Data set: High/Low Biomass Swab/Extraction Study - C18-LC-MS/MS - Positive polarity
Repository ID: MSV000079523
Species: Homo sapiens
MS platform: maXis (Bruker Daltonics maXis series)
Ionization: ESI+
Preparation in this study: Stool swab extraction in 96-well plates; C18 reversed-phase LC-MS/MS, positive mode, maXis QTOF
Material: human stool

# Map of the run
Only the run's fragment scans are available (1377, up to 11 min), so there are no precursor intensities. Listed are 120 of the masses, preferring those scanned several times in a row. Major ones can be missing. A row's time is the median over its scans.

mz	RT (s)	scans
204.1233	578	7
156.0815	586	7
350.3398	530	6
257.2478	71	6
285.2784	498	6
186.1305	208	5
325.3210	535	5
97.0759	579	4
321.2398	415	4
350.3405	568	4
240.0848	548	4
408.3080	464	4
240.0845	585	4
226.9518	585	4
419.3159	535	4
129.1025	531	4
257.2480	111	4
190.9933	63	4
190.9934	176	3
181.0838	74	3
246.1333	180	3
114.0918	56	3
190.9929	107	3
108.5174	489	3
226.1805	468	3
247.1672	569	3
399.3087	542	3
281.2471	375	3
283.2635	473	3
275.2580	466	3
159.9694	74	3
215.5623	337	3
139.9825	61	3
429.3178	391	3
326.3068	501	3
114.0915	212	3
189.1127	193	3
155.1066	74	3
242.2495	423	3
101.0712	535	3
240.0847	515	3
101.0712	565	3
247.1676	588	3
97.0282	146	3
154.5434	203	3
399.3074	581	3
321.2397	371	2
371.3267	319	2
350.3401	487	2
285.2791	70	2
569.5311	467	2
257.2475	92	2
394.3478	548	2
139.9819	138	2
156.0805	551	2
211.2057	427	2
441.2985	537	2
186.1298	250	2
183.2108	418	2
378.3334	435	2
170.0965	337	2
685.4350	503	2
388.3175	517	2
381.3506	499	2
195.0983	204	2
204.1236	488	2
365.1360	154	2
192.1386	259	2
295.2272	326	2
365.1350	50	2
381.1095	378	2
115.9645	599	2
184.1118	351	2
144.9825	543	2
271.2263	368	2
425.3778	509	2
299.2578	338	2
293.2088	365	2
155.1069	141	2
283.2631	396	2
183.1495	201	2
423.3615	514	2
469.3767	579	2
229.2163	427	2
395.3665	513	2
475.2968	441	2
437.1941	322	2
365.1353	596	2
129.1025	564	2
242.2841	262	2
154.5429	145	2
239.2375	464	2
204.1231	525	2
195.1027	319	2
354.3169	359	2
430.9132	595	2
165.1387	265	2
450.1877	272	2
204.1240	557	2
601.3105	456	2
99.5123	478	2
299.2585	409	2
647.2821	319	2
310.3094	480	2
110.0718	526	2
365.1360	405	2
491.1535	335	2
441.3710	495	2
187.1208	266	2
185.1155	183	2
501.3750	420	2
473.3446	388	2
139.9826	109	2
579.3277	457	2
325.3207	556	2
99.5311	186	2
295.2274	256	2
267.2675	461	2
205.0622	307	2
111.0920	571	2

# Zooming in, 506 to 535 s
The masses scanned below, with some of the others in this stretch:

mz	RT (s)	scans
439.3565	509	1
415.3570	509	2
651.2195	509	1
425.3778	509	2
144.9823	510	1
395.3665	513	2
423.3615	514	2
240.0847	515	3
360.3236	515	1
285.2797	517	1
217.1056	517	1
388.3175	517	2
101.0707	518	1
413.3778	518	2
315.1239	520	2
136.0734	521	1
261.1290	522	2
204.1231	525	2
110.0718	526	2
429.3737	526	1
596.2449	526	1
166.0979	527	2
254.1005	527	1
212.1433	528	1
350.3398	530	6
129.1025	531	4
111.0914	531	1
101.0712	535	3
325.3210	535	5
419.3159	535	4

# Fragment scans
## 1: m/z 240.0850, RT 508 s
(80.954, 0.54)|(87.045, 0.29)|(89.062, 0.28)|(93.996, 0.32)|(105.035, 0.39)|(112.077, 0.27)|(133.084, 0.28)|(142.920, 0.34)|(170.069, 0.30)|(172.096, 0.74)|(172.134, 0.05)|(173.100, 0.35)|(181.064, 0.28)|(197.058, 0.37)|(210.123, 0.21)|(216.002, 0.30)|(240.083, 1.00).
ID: Fragments with one fitting formula: 112.077 C6H10NO+, 87.045 C4H7O2+. Formula: undetermined. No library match.

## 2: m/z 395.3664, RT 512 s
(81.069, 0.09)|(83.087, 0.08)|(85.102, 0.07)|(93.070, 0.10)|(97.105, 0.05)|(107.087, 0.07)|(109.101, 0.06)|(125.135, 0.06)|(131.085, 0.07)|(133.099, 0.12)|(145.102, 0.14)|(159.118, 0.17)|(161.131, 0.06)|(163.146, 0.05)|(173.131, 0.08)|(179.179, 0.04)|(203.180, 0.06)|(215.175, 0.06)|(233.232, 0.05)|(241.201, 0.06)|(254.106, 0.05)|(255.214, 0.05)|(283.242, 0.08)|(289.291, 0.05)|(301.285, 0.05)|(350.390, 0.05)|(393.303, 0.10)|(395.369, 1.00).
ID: Peaks explained: 159.118 C12H15+, 145.102 C11H13+, 93.070 C7H9+. Best ion formula, uncertain: C29H47+.

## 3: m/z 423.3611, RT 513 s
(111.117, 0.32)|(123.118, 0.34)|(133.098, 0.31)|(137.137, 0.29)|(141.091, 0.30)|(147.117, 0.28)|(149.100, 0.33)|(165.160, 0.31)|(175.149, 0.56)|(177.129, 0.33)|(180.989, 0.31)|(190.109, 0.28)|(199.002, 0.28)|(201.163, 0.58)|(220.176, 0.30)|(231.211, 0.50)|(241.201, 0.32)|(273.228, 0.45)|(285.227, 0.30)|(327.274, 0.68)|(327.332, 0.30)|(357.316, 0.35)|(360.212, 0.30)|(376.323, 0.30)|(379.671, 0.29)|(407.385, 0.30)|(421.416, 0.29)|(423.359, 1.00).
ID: Best ion formula, uncertain: C30H47O+. A better scan would help confirm this. Some main peaks are unassigned, so the spectrum may be mixed.

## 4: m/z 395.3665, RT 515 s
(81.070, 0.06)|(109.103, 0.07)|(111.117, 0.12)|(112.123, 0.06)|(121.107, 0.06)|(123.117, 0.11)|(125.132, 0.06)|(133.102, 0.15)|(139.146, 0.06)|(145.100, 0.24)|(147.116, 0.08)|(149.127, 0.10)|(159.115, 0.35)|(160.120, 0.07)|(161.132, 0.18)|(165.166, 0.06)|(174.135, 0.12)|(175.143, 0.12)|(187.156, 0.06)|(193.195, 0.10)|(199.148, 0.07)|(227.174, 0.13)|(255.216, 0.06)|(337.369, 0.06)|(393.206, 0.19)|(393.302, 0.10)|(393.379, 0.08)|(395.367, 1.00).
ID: Fragment formulas: 161.132 C12H17+, 145.100 C11H13+, 133.102 C10H13+, 111.117 C8H15+. Best ion formula, uncertain: C29H47+.

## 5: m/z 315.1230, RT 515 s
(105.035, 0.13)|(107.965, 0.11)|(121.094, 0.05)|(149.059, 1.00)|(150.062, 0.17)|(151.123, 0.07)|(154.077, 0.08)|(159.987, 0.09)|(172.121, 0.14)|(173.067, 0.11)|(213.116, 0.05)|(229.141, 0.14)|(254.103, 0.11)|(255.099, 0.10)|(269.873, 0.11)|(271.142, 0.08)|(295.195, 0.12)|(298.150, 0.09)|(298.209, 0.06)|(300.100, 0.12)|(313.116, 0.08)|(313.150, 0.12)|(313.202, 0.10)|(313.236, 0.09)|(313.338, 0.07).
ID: Precursor loses C2H4O2 to 255.099. Assigned ions: 255.099 C16H15O3+, 149.059 C9H9O2+, 105.035 C7H5O+. Best ion formula, uncertain: C18H19O5+. (p = 0.57).
Candidates for C18H18O5 [M+H]+, with the chance of each: 0.43 Diethylene glycol dibenzoate, O=C(OCCOCCOC(=O)c1ccccc1)c1ccccc1 | 0.57 something else

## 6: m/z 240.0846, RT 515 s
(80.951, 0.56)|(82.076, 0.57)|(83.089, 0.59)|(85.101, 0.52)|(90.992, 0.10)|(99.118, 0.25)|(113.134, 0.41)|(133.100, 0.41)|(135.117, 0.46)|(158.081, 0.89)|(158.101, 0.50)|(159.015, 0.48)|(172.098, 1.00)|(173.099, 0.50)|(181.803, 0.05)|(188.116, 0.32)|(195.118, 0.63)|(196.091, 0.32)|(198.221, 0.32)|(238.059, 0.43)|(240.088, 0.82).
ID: Fragments with one fitting formula: 85.101 C6H13+. Formula: undetermined. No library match.

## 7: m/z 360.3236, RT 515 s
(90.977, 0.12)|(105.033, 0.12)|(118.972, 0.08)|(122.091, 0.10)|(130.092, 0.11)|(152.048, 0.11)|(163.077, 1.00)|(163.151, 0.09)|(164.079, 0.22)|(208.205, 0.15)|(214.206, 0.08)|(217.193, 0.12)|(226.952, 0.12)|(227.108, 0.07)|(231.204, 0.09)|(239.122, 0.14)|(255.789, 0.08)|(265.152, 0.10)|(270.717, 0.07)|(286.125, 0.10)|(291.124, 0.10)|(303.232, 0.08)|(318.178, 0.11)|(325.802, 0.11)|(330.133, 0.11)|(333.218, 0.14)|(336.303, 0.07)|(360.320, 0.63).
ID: Best ion formula, uncertain: C22H43NNaO+. Another ion of the same compound would help confirm this. Some main peaks are unassigned, so the spectrum may be mixed.

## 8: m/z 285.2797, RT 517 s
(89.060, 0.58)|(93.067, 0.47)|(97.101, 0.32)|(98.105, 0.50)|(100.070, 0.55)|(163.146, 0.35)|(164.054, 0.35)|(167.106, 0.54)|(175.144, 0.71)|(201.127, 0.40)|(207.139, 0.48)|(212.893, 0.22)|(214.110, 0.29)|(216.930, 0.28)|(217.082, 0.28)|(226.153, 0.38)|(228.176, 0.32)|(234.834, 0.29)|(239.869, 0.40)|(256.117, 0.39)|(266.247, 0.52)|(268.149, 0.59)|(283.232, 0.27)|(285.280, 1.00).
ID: Best ion formula, uncertain: C18H37O2+. A better scan would help confirm this. Some main peaks are unassigned, so the spectrum may be mixed.

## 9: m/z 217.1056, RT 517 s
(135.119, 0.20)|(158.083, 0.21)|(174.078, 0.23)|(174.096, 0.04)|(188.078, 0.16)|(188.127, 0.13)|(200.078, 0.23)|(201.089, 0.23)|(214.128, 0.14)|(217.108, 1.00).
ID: Precursor loses NH3 to 200.078. Candidate ion formulas, none certain: C9H14N4NaO+ 0.19. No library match.

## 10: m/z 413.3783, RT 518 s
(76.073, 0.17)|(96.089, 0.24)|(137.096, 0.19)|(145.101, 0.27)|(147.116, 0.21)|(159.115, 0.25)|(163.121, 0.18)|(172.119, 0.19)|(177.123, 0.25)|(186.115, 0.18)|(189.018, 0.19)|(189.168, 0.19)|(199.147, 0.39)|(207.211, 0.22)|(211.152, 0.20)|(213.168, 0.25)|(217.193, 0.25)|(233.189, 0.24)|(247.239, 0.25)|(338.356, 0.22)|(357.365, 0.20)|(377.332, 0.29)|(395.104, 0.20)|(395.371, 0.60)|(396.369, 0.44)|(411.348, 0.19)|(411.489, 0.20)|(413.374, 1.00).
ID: Assigned product ions: 395.371 C29H47+, 199.147 C15H19+. Best ion formula, uncertain: C29H49O+. Some main peaks are unassigned, so the spectrum may be mixed.

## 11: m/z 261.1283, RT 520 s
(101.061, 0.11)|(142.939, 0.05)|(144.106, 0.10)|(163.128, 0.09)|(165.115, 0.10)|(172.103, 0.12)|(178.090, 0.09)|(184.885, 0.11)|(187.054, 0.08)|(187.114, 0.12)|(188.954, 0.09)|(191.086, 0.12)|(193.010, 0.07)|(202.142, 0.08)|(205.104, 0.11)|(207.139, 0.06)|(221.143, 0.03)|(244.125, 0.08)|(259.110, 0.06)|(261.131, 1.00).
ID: Fragments with one fitting formula: 101.061 C5H9O2+. Candidate ion formulas, none certain: C11H21N2O3S+ 0.19. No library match.

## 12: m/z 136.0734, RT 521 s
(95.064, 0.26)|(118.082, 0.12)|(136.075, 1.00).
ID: Best ion formula, uncertain: C6H11NNaO+. A better scan would help confirm this.

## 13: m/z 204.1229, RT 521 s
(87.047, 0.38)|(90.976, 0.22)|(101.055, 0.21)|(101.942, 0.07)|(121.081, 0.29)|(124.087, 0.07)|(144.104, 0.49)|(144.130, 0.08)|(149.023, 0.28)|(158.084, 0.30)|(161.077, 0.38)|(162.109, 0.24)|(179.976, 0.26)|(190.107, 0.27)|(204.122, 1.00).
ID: Best ion formula, uncertain: C9H18NO4+. This spectrum alone may not be enough to confirm it.

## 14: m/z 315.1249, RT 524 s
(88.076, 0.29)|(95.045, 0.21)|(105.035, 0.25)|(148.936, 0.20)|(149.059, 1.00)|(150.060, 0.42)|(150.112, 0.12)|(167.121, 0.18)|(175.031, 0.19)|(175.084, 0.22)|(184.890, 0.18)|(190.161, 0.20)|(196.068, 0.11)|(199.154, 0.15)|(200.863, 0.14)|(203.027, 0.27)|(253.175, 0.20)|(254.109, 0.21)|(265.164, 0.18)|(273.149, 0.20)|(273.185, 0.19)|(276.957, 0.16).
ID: Best ion formula, uncertain: C18H19O5+. A better scan would help confirm this. Some main peaks are unassigned, so the spectrum may be mixed.

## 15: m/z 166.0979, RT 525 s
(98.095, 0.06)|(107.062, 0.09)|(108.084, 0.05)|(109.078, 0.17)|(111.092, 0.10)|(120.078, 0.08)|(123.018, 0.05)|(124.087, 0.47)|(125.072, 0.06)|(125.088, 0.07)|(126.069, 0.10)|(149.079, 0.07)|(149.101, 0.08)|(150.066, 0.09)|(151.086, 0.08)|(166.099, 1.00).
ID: Precursor loses C2H2O to 124.087. The ion is C8H12N3O+. A better scan would help confirm this.

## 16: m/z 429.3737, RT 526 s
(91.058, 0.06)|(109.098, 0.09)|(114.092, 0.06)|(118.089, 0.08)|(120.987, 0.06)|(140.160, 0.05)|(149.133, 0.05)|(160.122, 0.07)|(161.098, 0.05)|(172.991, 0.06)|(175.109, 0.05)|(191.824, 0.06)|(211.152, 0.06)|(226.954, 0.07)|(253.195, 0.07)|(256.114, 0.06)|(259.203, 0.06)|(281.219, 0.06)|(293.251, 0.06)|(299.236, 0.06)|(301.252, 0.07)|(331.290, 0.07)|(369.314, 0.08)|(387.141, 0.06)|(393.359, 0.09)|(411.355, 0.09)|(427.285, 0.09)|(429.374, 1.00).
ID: Best ion formula, uncertain: C29H49O2+. A better scan would help confirm this.

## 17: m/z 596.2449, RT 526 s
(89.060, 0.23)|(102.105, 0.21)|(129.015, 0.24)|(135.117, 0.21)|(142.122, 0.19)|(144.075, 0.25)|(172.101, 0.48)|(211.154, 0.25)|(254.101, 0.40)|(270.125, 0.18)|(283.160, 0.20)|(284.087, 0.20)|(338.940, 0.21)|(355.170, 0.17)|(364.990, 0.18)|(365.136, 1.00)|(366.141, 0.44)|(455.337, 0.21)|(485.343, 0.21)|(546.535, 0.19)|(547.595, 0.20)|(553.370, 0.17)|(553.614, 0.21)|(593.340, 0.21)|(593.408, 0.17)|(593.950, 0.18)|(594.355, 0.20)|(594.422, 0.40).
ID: Fragments with one fitting formula: 135.117 C10H15+, 89.060 C4H9O2+. Formula: undetermined. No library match.

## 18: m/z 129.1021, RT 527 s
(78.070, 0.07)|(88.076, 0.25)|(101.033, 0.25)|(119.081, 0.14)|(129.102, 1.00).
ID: Best ion formula, uncertain: C6H13N2O+. A better scan would help confirm this.

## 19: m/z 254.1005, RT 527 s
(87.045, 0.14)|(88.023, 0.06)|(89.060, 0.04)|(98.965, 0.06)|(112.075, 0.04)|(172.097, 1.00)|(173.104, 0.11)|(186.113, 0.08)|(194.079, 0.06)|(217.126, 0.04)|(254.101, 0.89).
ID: Assigned ions: 172.097 C8H14NO3+, 87.045 C4H7O2+. Tentatively 2-[acetyl(2-acetyloxyethyl)amino]ethyl acetate, CC(=O)OCCN(CCOC(C)=O)C(C)=O (C10H17NO5, [M+Na]+). (p = 0.61).
Candidates for C10H17NO5 [M+Na]+, with the chance of each: 0.61 2-[acetyl(2-acetyloxyethyl)amino]ethyl acetate, CC(=O)OCCN(CCOC(C)=O)C(C)=O | 0.39 something else

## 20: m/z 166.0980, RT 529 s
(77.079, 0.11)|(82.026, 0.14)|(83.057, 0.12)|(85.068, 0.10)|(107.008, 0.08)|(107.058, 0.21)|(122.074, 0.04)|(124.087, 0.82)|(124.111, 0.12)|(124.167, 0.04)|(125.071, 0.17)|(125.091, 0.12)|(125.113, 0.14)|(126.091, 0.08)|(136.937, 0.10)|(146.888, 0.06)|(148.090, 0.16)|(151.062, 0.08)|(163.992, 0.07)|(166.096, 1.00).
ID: Precursor loses C2H2O to 124.087. Assigned ions: 126.091 C7H12NO+, 125.071 C6H9N2O+, 124.087 C6H10N3+. Best ion formula, uncertain: C8H12N3O+.

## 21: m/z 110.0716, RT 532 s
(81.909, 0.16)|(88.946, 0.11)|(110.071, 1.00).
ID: The ion is C5H8N3+. A better scan would help confirm this.

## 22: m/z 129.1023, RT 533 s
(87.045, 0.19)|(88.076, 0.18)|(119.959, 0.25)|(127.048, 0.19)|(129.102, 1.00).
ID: Best ion formula, uncertain: C6H13N2O+.

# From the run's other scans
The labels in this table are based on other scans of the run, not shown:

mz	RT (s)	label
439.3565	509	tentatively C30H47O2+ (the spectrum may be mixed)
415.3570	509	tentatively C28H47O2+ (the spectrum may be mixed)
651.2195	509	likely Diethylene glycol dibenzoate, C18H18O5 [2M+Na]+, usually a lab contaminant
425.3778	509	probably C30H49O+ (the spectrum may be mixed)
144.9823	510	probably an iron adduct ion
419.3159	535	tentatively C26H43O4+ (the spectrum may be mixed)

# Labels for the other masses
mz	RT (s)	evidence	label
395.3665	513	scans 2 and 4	tentatively C29H47+
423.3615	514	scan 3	tentatively C30H47O+ (the spectrum may be mixed)
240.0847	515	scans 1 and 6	unknown
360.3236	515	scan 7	tentatively C22H43NNaO+ (the spectrum may be mixed)
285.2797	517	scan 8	tentatively C18H37O2+ (the spectrum may be mixed)
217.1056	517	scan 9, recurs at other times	unknown (perhaps background, or a peak's tail)
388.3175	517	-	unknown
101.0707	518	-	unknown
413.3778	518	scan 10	tentatively C29H49O+ (the spectrum may be mixed)
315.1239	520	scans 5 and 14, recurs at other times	tentatively C18H19O5+ (perhaps background, or a peak's tail)
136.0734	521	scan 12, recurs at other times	tentatively C6H11NNaO+ (perhaps background, or a peak's tail)
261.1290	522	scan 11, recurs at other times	unknown (perhaps background, or a peak's tail)
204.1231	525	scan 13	tentatively C9H18NO4+
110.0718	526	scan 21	probably C5H8N3+
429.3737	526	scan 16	tentatively C29H49O2+
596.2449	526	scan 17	unknown
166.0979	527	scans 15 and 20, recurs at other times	probably C8H12N3O+ (perhaps background, or a peak's tail)
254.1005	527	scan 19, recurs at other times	tentatively 2-[acetyl(2-acetyloxyethyl)amino]ethyl acetate, C10H17NO5 [M+Na]+, usually a lab contaminant (perhaps background, or a peak's tail)
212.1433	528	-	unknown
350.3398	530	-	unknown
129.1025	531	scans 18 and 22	tentatively C6H13N2O+
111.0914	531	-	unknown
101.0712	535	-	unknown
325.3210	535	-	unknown